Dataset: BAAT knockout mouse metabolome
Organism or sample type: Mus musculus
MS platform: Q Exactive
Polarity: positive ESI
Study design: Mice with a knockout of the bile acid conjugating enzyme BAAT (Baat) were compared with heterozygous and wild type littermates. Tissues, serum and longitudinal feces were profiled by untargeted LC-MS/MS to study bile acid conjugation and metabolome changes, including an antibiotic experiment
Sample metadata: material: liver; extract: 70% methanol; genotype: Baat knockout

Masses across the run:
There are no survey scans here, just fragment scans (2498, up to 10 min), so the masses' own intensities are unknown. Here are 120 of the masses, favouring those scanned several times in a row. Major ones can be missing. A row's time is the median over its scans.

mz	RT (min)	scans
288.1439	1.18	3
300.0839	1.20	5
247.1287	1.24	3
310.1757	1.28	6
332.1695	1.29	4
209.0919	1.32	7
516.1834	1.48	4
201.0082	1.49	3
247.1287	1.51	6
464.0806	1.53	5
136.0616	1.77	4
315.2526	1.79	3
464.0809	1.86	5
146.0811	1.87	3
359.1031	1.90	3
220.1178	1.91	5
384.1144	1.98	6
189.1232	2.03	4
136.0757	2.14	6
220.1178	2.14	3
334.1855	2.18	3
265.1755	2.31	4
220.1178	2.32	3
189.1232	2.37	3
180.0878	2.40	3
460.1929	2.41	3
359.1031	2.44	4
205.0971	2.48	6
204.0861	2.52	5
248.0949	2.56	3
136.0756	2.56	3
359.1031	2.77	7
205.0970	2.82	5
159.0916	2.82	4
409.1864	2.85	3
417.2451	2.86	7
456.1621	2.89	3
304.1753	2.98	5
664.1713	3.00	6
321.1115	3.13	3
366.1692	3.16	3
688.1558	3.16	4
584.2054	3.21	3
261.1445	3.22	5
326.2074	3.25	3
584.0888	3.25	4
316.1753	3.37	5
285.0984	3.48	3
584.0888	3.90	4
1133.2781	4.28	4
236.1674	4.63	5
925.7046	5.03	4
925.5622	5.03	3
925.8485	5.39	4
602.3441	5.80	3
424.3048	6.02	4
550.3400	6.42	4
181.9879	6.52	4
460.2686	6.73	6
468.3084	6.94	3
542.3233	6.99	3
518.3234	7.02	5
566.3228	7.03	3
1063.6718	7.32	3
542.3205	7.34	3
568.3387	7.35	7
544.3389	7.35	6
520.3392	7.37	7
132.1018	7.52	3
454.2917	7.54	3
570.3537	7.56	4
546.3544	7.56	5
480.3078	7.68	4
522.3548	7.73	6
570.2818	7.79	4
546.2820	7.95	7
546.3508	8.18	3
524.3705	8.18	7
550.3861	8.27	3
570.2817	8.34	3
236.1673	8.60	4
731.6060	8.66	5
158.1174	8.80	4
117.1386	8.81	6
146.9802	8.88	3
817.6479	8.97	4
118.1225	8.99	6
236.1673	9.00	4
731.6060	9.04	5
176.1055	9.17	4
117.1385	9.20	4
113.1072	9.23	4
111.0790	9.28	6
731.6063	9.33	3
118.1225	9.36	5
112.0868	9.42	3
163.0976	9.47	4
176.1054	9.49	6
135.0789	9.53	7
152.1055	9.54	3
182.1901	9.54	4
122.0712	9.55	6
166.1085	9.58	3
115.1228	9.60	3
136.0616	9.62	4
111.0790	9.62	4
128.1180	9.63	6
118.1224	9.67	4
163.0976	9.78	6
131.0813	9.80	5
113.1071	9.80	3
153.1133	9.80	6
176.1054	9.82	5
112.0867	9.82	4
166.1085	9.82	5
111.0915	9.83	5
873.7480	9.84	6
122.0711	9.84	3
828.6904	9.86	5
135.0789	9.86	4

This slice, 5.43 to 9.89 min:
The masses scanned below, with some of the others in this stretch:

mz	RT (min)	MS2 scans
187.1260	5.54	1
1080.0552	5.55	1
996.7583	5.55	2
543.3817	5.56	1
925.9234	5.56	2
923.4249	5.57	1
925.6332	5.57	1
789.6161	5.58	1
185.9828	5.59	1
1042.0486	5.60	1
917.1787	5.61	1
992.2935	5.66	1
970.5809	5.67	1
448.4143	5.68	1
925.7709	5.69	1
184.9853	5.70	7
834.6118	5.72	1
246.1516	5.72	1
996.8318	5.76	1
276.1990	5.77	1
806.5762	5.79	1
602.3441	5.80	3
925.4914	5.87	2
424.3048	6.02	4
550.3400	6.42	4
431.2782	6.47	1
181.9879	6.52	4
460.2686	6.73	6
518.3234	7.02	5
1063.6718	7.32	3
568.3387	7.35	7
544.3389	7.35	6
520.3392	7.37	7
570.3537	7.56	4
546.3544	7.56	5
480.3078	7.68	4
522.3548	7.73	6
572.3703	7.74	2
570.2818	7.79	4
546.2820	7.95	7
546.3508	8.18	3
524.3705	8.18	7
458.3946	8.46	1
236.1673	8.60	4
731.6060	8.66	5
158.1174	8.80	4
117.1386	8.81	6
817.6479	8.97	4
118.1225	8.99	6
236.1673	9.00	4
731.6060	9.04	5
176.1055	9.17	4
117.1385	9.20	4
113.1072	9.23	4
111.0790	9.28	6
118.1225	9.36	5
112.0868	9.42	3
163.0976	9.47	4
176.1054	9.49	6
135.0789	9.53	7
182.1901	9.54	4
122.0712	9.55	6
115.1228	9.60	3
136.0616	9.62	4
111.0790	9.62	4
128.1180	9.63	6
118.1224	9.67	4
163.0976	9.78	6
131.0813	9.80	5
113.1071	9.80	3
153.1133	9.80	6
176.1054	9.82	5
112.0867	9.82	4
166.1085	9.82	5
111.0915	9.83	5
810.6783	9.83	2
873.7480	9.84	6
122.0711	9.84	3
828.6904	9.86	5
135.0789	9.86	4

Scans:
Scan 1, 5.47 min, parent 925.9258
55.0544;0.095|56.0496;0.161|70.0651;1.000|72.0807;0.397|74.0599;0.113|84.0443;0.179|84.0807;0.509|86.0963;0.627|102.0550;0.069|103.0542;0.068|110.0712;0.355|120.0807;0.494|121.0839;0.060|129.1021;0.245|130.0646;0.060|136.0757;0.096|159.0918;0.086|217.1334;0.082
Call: By mass alone: 159.0918 C10H11N2+, 136.0757 C8H10NO+, 130.0646 C9H8N+, 129.1021 C6H13N2O+, 120.0807 C8H10N+, 110.0712 C5H8N3+, 103.0542 C8H7+, 102.0550 C4H8NO2+, 86.0963 C5H12N+, 84.0807 C5H10N+, 84.0443 C4H6NO+, 74.0599 C3H8NO+, 72.0807 C4H10N+, 70.0651 C4H8N+, 56.0496 C3H6N+, 55.0544 C4H7+. No confident formula. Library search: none.

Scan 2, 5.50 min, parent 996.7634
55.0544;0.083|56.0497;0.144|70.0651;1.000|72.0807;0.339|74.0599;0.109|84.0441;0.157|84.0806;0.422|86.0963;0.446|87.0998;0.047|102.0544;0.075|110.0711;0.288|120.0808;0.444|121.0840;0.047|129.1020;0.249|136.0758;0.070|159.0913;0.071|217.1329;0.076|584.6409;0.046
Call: By mass alone: 159.0913 C10H11N2+, 136.0758 C8H10NO+, 129.1020 C6H13N2O+, 120.0808 C8H10N+, 110.0711 C5H8N3+, 102.0544 C4H8NO2+, 86.0963 C5H12N+, 84.0806 C5H10N+, 84.0441 C4H6NO+, 74.0599 C3H8NO+, 72.0807 C4H10N+, 70.0651 C4H8N+, 56.0497 C3H6N+, 55.0544 C4H7+. No confident formula. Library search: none.

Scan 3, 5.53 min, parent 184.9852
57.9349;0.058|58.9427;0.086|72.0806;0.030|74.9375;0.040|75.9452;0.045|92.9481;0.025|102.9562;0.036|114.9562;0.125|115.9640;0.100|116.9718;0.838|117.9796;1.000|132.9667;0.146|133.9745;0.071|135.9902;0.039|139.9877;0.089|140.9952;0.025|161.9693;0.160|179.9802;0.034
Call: Likely inorganic or metal-containing ion. (p = 0.80)

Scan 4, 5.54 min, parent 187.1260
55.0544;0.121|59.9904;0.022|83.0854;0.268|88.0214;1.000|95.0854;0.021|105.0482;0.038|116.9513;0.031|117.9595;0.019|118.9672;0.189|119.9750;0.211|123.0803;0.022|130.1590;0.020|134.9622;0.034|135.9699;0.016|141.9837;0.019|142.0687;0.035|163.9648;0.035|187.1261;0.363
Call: [M+H]+ of C9H18N2S, probably 3-cyclohexyl-1,1-dimethylthiourea, CN(C)C(=S)NC1CCCCC1. (p = 0.74).
Peak assignments: 55.0544 = C4H7+; 83.0854 = C6H11+ from *C1CCCCC1; 88.0214 = C3H6NS+ (C6H13N lost); 187.1261 = precursor
Chance of each structure for C9H18N2S [M+H]+: 3-cyclohexyl-1,1-dimethylthiourea, CN(C)C(=S)NC1CCCCC1 (0.74); something else (0.26)

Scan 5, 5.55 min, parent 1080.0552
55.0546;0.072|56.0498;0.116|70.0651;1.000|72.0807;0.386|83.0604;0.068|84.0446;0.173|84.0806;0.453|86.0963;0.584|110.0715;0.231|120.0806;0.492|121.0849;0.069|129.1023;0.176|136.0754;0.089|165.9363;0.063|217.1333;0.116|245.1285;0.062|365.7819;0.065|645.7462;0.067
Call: By mass alone: 129.1023 C6H13N2O+, 120.0806 C8H10N+, 86.0963 C5H12N+, 84.0806 C5H10N+, 84.0446 C4H6NO+, 83.0604 C4H7N2+, 72.0807 C4H10N+, 70.0651 C4H8N+, 56.0498 C3H6N+, 55.0546 C4H7+. No confident formula. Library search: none.

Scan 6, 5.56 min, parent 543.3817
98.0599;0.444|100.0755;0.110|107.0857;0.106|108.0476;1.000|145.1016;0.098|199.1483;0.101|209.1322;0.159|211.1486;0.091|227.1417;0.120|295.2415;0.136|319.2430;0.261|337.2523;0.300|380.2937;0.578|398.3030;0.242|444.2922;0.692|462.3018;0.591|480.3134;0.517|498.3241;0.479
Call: Ion C29H55N2O5S+, likely [M+NH4]+ of C29H51NO5S; structure open. (p = 0.71).
Peak assignments: 98.0599 = C5H8NO+; 100.0755 = C5H10NO+; 107.0857 = C8H11+; 108.0476 = C3H10NOS+; 145.1016 = C11H13+; 199.1483 = C15H19+; 211.1486 = C16H19+; 227.1417 = C16H19O+; 295.2415 = C22H31+; 337.2523 = C16H37N2O3S+; 380.2937 = C26H38NO+; 398.3030 = C26H40NO2+; 444.2922 = C27H42NO2S+; 462.3018 = C27H44NO3S+; 480.3134 = C27H46NO4S+; 498.3241 = C27H48NO5S+ (C2H7N lost)

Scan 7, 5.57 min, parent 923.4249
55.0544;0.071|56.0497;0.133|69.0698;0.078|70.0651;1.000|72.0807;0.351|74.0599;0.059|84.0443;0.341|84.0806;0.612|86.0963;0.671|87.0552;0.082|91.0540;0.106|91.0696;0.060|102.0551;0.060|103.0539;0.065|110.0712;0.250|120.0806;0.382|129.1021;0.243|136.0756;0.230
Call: By mass alone: 136.0756 C8H10NO+, 129.1021 C6H13N2O+, 120.0806 C8H10N+, 103.0539 C8H7+, 102.0551 C4H8NO2+, 91.0540 C7H7+, 87.0552 C3H7N2O+, 86.0963 C5H12N+, 84.0806 C5H10N+, 84.0443 C4H6NO+, 74.0599 C3H8NO+, 72.0807 C4H10N+, 70.0651 C4H8N+, 69.0698 C5H9+, 56.0497 C3H6N+, 55.0544 C4H7+. No confident formula. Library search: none.

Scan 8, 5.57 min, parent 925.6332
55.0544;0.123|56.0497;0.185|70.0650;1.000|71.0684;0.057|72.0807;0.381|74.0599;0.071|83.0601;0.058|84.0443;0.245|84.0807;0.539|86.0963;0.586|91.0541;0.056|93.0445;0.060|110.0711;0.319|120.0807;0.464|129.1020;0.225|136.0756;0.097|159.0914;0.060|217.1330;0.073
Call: By mass alone: 159.0914 C10H11N2+, 136.0756 C8H10NO+, 129.1020 C6H13N2O+, 120.0807 C8H10N+, 110.0711 C5H8N3+, 93.0445 C5H5N2+, 91.0541 C7H7+, 86.0963 C5H12N+, 84.0807 C5H10N+, 84.0443 C4H6NO+, 83.0601 C4H7N2+, 74.0599 C3H8NO+, 72.0807 C4H10N+, 70.0650 C4H8N+, 56.0497 C3H6N+, 55.0544 C4H7+. No confident formula. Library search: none.

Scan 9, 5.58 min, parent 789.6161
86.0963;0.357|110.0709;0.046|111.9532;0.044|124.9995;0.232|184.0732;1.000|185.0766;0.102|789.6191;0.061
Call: A weak lead: PC 36:1, C44H86NO8P, [M+H]+. What was isolated is the M+1 isotope of that ion. (p = 0.60)

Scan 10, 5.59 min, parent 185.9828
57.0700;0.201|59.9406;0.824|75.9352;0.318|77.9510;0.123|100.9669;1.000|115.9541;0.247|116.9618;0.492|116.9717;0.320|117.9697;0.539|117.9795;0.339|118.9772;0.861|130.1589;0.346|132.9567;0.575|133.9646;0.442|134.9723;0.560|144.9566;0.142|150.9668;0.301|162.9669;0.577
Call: Likely inorganic or metal-containing ion. (p = 0.80)

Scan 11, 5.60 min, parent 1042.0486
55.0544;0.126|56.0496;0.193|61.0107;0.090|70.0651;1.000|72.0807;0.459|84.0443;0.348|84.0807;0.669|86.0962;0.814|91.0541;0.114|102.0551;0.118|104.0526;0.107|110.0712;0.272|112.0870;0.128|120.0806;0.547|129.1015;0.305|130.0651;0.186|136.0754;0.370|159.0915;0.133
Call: By mass alone: 159.0915 C10H11N2+, 130.0651 C9H8N+, 120.0806 C8H10N+, 110.0712 C5H8N3+, 102.0551 C4H8NO2+, 91.0541 C7H7+, 86.0962 C5H12N+, 84.0807 C5H10N+, 84.0443 C4H6NO+, 72.0807 C4H10N+, 70.0651 C4H8N+, 56.0496 C3H6N+, 55.0544 C4H7+. No confident formula. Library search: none.

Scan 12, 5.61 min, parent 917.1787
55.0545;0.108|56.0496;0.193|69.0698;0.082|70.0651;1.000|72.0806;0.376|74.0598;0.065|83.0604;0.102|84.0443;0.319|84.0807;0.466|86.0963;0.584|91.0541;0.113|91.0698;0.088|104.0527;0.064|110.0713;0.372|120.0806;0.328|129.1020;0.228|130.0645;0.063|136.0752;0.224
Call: By mass alone: 130.0645 C9H8N+, 120.0806 C8H10N+, 91.0541 C7H7+, 86.0963 C5H12N+, 84.0807 C5H10N+, 84.0443 C4H6NO+, 83.0604 C4H7N2+, 74.0598 C3H8NO+, 72.0806 C4H10N+, 70.0651 C4H8N+, 69.0698 C5H9+, 56.0496 C3H6N+, 55.0545 C4H7+. No confident formula. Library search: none.

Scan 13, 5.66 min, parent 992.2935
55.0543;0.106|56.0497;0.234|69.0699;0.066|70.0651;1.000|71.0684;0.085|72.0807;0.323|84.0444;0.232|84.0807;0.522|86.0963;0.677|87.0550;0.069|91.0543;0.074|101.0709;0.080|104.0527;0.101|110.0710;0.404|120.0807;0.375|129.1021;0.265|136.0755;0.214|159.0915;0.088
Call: By mass alone: 159.0915 C10H11N2+, 136.0755 C8H10NO+, 129.1021 C6H13N2O+, 120.0807 C8H10N+, 110.0710 C5H8N3+, 101.0709 C4H9N2O+, 91.0543 C7H7+, 87.0550 C3H7N2O+, 86.0963 C5H12N+, 84.0807 C5H10N+, 84.0444 C4H6NO+, 72.0807 C4H10N+, 70.0651 C4H8N+, 69.0699 C5H9+, 56.0497 C3H6N+, 55.0543 C4H7+. No confident formula. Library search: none.

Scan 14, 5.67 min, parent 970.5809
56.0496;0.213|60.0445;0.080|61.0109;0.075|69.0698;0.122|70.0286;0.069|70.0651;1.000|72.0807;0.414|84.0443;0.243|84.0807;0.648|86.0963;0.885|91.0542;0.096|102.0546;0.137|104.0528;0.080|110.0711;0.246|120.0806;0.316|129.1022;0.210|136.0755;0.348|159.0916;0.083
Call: By mass alone: 159.0916 C10H11N2+, 136.0755 C8H10NO+, 129.1022 C6H13N2O+, 120.0806 C8H10N+, 110.0711 C5H8N3+, 102.0546 C4H8NO2+, 91.0542 C7H7+, 86.0963 C5H12N+, 84.0807 C5H10N+, 84.0443 C4H6NO+, 72.0807 C4H10N+, 70.0651 C4H8N+, 70.0286 C3H4NO+, 69.0698 C5H9+, 60.0445 C2H6NO+, 56.0496 C3H6N+. No confident formula. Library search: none.

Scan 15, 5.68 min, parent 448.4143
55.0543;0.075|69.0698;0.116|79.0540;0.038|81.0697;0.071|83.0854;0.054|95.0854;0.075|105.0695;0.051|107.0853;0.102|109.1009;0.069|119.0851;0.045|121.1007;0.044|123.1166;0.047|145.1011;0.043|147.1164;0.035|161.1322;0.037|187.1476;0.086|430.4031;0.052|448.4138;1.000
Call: Tentative composition C29H54NO2+. (p = 0.58).
Peak assignments: 55.0543 = C4H7+; 69.0698 = C5H9+; 79.0540 = C6H7+; 81.0697 = C6H9+; 83.0854 = C6H11+; 95.0854 = C7H11+; 105.0695 = C8H9+; 107.0853 = C8H11+; 109.1009 = C8H13+; 119.0851 = C9H11+; 121.1007 = C9H13+; 123.1166 = C9H15+; 145.1011 = C11H13+; 147.1164 = C11H15+; 161.1322 = C12H17+; 187.1476 = C14H19+; 430.4031 = C29H52NO+ (H2O lost); 448.4138 = precursor

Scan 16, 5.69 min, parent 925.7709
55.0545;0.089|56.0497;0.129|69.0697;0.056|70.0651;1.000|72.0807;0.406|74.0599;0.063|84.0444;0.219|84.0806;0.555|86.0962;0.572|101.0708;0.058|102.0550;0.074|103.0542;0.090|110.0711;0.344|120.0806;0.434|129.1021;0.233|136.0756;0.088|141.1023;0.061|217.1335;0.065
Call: Tentative composition C56H101N4O6+. This ion alone may not settle the call. (p = 0.64).
Peak assignments: 55.0545 = C4H7+; 56.0497 = C3H6N+; 69.0697 = C5H9+; 70.0651 = C4H8N+; 72.0807 = C4H10N+; 74.0599 = C3H8NO+; 84.0444 = C4H6NO+; 84.0806 = C5H10N+; 86.0962 = C5H12N+; 101.0708 = C4H9N2O+; 102.0550 = C4H8NO2+; 103.0542 = C8H7+; 110.0711 = C5H8N3+; 120.0806 = C8H10N+; 129.1021 = C6H13N2O+; 136.0756 = C8H10NO+; 141.1023 = C7H13N2O+; 217.1335 = C13H17N2O+

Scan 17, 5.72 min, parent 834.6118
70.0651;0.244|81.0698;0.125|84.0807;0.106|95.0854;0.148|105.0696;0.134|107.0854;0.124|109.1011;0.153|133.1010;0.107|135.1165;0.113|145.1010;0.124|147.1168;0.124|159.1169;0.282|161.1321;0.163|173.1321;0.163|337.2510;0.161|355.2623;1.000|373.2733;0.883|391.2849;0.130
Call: [2M+NH4]+ of C24H40O5; best candidate, uncertain: cholic acid, CC(CCC(=O)O)C1CCC2C3C(O)CC4CC(O)CCC4(C)C3CC(O)C12C. This ion alone may not settle the call. (p = 0.53).
Peak assignments: 70.0651 = C4H8N+; 81.0698 = C6H9+; 84.0807 = C5H10N+; 95.0854 = C7H11+; 105.0696 = C8H9+; 107.0854 = C8H11+; 109.1011 = C8H13+; 133.1010 = C10H13+; 135.1165 = C10H15+; 145.1010 = C11H13+; 147.1168 = C11H15+; 159.1169 = C12H15+; 161.1321 = C12H17+; 173.1321 = C13H17+; 337.2510 = C24H33O+; 355.2623 = C24H35O2+; 373.2733 = C24H37O3+; 391.2849 = C24H39O4+

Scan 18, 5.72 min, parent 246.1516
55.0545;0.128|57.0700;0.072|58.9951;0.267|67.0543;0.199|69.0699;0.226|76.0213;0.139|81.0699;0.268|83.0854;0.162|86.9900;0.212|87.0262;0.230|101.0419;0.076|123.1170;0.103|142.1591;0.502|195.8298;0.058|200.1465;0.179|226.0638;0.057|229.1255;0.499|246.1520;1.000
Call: [M+H]+ of C12H23NO2S; best candidate, uncertain: 2-octyl-1,3-thiazolidine-4-carboxylic acid, CCCCCCCCC1NC(C(=O)O)CS1. (p = 0.70). Class: Carboxylic acids and derivatives.
Peak assignments: 55.0545 = C4H7+; 57.0700 = C4H9+; 58.9951 = C2H3S+; 67.0543 = C5H7+; 69.0699 = C5H9+; 76.0213 = C2H6NS+; 81.0699 = C6H9+; 83.0854 = C6H11+; 86.9900 = C3H3OS+; 87.0262 = C4H7S+; 101.0419 = C5H9S+; 123.1170 = C9H15+; 142.1591 = C9H20N+; 200.1465 = C11H22NS+ (CH2O2 lost); 229.1255 = C12H21O2S+ (NH3 lost); 246.1520 = precursor
Chance of each structure for C12H23NO2S [M+H]+: 2-octyl-1,3-thiazolidine-4-carboxylic acid, CCCCCCCCC1NC(C(=O)O)CS1 (0.70); something else (0.30)

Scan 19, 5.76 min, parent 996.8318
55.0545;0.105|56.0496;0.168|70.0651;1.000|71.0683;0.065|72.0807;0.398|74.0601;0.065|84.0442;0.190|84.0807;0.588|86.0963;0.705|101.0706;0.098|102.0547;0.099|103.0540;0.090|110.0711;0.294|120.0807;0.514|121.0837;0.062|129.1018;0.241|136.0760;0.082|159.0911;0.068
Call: By mass alone: 159.0911 C10H11N2+, 136.0760 C8H10NO+, 120.0807 C8H10N+, 110.0711 C5H8N3+, 103.0540 C8H7+, 102.0547 C4H8NO2+, 101.0706 C4H9N2O+, 86.0963 C5H12N+, 84.0807 C5H10N+, 84.0442 C4H6NO+, 74.0601 C3H8NO+, 72.0807 C4H10N+, 70.0651 C4H8N+, 56.0496 C3H6N+, 55.0545 C4H7+. No confident formula. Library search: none.

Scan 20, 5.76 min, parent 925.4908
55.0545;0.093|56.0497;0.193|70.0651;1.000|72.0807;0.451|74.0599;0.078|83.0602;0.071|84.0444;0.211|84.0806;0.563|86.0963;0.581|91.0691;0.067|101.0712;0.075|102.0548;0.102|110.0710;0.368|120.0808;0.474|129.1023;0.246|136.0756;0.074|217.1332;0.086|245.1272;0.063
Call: By mass alone: 136.0756 C8H10NO+, 129.1023 C6H13N2O+, 120.0808 C8H10N+, 110.0710 C5H8N3+, 102.0548 C4H8NO2+, 101.0712 C4H9N2O+, 86.0963 C5H12N+, 84.0806 C5H10N+, 84.0444 C4H6NO+, 83.0602 C4H7N2+, 74.0599 C3H8NO+, 72.0807 C4H10N+, 70.0651 C4H8N+, 56.0497 C3H6N+, 55.0545 C4H7+. No confident formula. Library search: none.

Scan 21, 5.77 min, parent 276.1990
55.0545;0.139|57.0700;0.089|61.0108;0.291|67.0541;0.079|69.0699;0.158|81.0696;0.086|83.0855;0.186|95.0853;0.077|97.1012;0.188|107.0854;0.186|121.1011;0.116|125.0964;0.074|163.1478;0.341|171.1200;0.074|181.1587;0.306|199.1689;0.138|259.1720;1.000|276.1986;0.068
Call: Tentative composition C14H30NO2S+. A better scan would help confirm this. (p = 0.73).
Peak assignments: 55.0545 = C4H7+; 57.0700 = C4H9+; 61.0108 = C2H5S+; 67.0541 = C5H7+; 69.0699 = C5H9+; 81.0696 = C6H9+; 83.0855 = C6H11+; 95.0853 = C7H11+; 97.1012 = C7H13+; 107.0854 = C8H11+; 121.1011 = C9H13+; 125.0964 = C8H13O+; 163.1478 = C12H19+; 171.1200 = C10H19S+; 181.1587 = C12H21O+; 199.1689 = C12H23O2+ (C2H7NS lost); 259.1720 = C14H27O2S+ (NH3 lost); 276.1986 = precursor
Chance of each structure for C14H26O2S [M+NH4]+: CCCCCCCCCC1CC(=O)OCCS1 (in silico) (0.10); something else (0.90)

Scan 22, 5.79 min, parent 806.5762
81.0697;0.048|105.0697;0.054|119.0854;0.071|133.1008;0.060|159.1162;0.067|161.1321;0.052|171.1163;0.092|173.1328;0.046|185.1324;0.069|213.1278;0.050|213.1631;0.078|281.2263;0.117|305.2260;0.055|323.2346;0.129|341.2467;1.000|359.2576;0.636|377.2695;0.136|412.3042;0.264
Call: Tentative composition C46H80NO10+. This ion alone may not settle the call. (p = 0.60).
Peak assignments: 81.0697 = C6H9+; 105.0697 = C8H9+; 119.0854 = C9H11+; 133.1008 = C10H13+; 159.1162 = C12H15+; 161.1321 = C12H17+; 171.1163 = C13H15+; 173.1328 = C13H17+; 185.1324 = C14H17+; 213.1278 = C15H17O+; 213.1631 = C16H21+; 281.2263 = C21H29+; 305.2260 = C23H29+; 341.2467 = C23H33O2+; 359.2576 = C23H35O3+; 377.2695 = C23H37O4+; 412.3042 = C23H42NO5+

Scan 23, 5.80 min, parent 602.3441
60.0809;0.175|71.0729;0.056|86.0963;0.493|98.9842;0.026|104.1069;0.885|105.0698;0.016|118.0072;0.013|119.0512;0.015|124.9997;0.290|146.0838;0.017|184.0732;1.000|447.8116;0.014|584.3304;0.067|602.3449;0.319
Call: Likely the lipid PC 22:4;O (C30H52NO9P, [M+H]+). (p = 0.76).
Peak assignments: 60.0809 = C3H10N+; 86.0963 = C5H12N+; 104.1069 = C5H14NO+; 124.9997 = C2H6O4P+; 184.0732 = C5H15NO4P+; 602.3449 = precursor

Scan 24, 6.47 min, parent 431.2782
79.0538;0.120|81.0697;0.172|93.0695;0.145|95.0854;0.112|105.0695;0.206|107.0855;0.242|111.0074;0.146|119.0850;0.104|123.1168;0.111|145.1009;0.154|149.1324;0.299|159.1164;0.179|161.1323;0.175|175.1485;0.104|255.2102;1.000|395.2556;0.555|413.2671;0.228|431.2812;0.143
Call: Ion formula C26H39O5+; adduct and structure open. (p = 0.98).
Peak assignments: 79.0538 = C6H7+; 81.0697 = C6H9+; 93.0695 = C7H9+; 95.0854 = C7H11+; 105.0695 = C8H9+; 107.0855 = C8H11+; 111.0074 = C5H3O3+; 119.0850 = C9H11+; 123.1168 = C9H15+; 145.1009 = C11H13+; 149.1324 = C11H17+; 159.1164 = C12H15+; 161.1323 = C12H17+; 175.1485 = C13H19+; 255.2102 = C19H27+; 395.2556 = C26H35O3+ (2 H2O lost); 413.2671 = C26H37O4+ (H2O lost); 431.2812 = precursor

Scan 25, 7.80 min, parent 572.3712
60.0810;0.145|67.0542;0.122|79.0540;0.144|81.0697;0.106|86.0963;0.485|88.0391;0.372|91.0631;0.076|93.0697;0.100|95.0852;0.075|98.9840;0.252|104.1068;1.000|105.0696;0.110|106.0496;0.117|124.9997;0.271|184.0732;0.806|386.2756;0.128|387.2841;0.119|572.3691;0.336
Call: Fragments are those of a lysophosphatidylcholine. Mass fits LPC 22:4, C30H54NO7P, as [M+H]+.
Peak assignments: 60.0810 = C3H10N+; 67.0542 = C5H7+; 79.0540 = C6H7+; 81.0697 = C6H9+; 86.0963 = C5H12N+; 88.0391 = C3H6NO2+; 93.0697 = C7H9+; 95.0852 = C7H11+; 98.9840 = H4O4P+; 104.1068 = C5H14NO+; 105.0696 = C8H9+; 106.0496 = C3H8NO3+; 124.9997 = C2H6O4P+; 184.0732 = C5H15NO4P+; 572.3691 = precursor

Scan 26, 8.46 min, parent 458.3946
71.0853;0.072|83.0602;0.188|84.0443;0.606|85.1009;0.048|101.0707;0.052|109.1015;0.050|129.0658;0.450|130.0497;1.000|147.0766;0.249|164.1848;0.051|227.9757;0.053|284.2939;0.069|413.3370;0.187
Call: Ion C25H52N3O4+, likely [M+NH4]+ of C25H48N2O4; structure open. (p = 0.97).
Peak assignments: 71.0853 = C5H11+; 83.0602 = C4H7N2+; 84.0443 = C4H6NO+; 85.1009 = C6H13+; 101.0707 = C4H9N2O+; 109.1015 = C8H13+; 129.0658 = C5H9N2O2+; 130.0497 = C5H8NO3+; 147.0766 = C5H11N2O3+; 284.2939 = C18H38NO+; 413.3370 = C23H45N2O4+ (C2H7N lost)
Chance of each structure for C25H48N2O4 [M+NH4]+: 5-amino-2-(icosanoylamino)-5-oxopentanoic acid, CCCCCCCCCCCCCCCCCCCC(=O)NC(CCC(N)=O)C(=O)O (in silico) (0.20); something else (0.80)

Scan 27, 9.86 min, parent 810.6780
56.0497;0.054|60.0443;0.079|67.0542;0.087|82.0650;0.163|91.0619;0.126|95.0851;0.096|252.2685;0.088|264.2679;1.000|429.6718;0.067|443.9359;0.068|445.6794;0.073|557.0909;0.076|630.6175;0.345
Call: Fragments are those of a hexosylceramide. Mass fits HexCer 18:1;O2/24:1, C48H91NO8, as [M+H]+.
Peak assignments: 56.0497 = C3H6N+; 60.0443 = C2H6NO+; 67.0542 = C5H7+; 82.0650 = C5H8N+; 95.0851 = C7H11+; 252.2685 = C17H34N+; 264.2679 = C18H34N+; 630.6175 = C42H80NO2+

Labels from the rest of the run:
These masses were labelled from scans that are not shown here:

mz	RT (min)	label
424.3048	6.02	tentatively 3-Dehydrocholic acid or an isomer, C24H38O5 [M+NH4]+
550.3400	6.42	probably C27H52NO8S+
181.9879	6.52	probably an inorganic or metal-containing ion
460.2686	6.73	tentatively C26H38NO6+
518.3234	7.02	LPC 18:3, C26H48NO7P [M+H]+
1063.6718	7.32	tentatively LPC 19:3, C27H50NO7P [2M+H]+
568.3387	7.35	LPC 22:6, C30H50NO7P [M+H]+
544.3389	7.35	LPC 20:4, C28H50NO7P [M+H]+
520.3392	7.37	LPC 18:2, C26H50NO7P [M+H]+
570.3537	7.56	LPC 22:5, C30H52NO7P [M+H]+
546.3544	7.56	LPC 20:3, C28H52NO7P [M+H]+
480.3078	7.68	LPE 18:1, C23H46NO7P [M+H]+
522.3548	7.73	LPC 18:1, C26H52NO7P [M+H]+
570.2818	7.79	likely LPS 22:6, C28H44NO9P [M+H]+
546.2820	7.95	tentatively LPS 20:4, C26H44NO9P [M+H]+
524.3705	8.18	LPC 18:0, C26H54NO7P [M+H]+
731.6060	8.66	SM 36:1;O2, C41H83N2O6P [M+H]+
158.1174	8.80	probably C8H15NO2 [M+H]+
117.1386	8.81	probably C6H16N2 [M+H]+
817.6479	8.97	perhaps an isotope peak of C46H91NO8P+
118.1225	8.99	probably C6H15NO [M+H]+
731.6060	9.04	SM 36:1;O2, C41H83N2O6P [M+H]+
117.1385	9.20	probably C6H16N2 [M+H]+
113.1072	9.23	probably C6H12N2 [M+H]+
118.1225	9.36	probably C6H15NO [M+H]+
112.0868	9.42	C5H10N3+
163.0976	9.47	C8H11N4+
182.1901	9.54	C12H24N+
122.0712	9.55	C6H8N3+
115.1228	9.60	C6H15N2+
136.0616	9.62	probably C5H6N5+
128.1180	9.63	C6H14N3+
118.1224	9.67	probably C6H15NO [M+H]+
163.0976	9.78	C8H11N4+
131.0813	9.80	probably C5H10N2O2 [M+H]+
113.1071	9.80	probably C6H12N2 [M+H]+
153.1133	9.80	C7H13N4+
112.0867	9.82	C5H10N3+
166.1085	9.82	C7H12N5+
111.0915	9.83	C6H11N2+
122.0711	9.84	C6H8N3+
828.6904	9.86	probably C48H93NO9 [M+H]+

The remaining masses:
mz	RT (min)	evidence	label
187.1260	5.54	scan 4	likely 3-cyclohexyl-1,1-dimethylthiourea, C9H18N2S [M+H]+
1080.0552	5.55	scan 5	unassigned
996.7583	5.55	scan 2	unassigned
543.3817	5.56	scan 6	probably C29H51NO5S [M+NH4]+
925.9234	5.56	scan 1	unassigned
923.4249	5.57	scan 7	unassigned
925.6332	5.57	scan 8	unassigned
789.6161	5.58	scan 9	perhaps an isotope peak of C44H87NO8P+
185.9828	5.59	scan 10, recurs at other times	probably an inorganic or metal-containing ion (perhaps background, or a peak's tail)
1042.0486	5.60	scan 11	unassigned
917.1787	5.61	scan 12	unassigned
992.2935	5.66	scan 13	unassigned
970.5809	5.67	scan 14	unassigned
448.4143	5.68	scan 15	tentatively C29H54NO2+
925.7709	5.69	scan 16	tentatively C56H101N4O6+
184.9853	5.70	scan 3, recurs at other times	probably an inorganic or metal-containing ion (perhaps background, or a peak's tail)
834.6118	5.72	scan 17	tentatively cholic acid, C24H40O5 [2M+NH4]+
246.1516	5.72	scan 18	tentatively 2-octyl-1,3-thiazolidine-4-carboxylic acid, C12H23NO2S [M+H]+
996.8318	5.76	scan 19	unassigned
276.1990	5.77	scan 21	tentatively C14H30NO2S+
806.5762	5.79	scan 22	tentatively C46H80NO10+
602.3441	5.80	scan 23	likely PC 22:4;O, C30H52NO9P [M+H]+
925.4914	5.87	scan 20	unassigned
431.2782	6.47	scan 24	C26H39O5+
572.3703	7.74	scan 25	LPC 22:4, C30H54NO7P [M+H]+
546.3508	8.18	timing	probably [M+Na]+ of the molecule that gives 524.3705 (LPC 18:0)
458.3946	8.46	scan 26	probably C25H48N2O4 [M+NH4]+
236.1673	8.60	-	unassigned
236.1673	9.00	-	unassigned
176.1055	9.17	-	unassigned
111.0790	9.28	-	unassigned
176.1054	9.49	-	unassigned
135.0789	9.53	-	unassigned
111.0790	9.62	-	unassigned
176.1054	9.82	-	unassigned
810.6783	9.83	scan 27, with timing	HexCer 18:1;O2/24:1, C48H91NO8 [M+H]+, though it may just be [M+H-H2O]+ of the molecule that gives 828.6904 (C48H93NO9)
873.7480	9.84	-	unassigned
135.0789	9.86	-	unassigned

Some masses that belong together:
- At 8.18 min, 2 masses probably come from one molecule, LPC 18:0 (C26H54NO7P): 524.3705 [M+H]+ and 546.3508 [M+Na]+.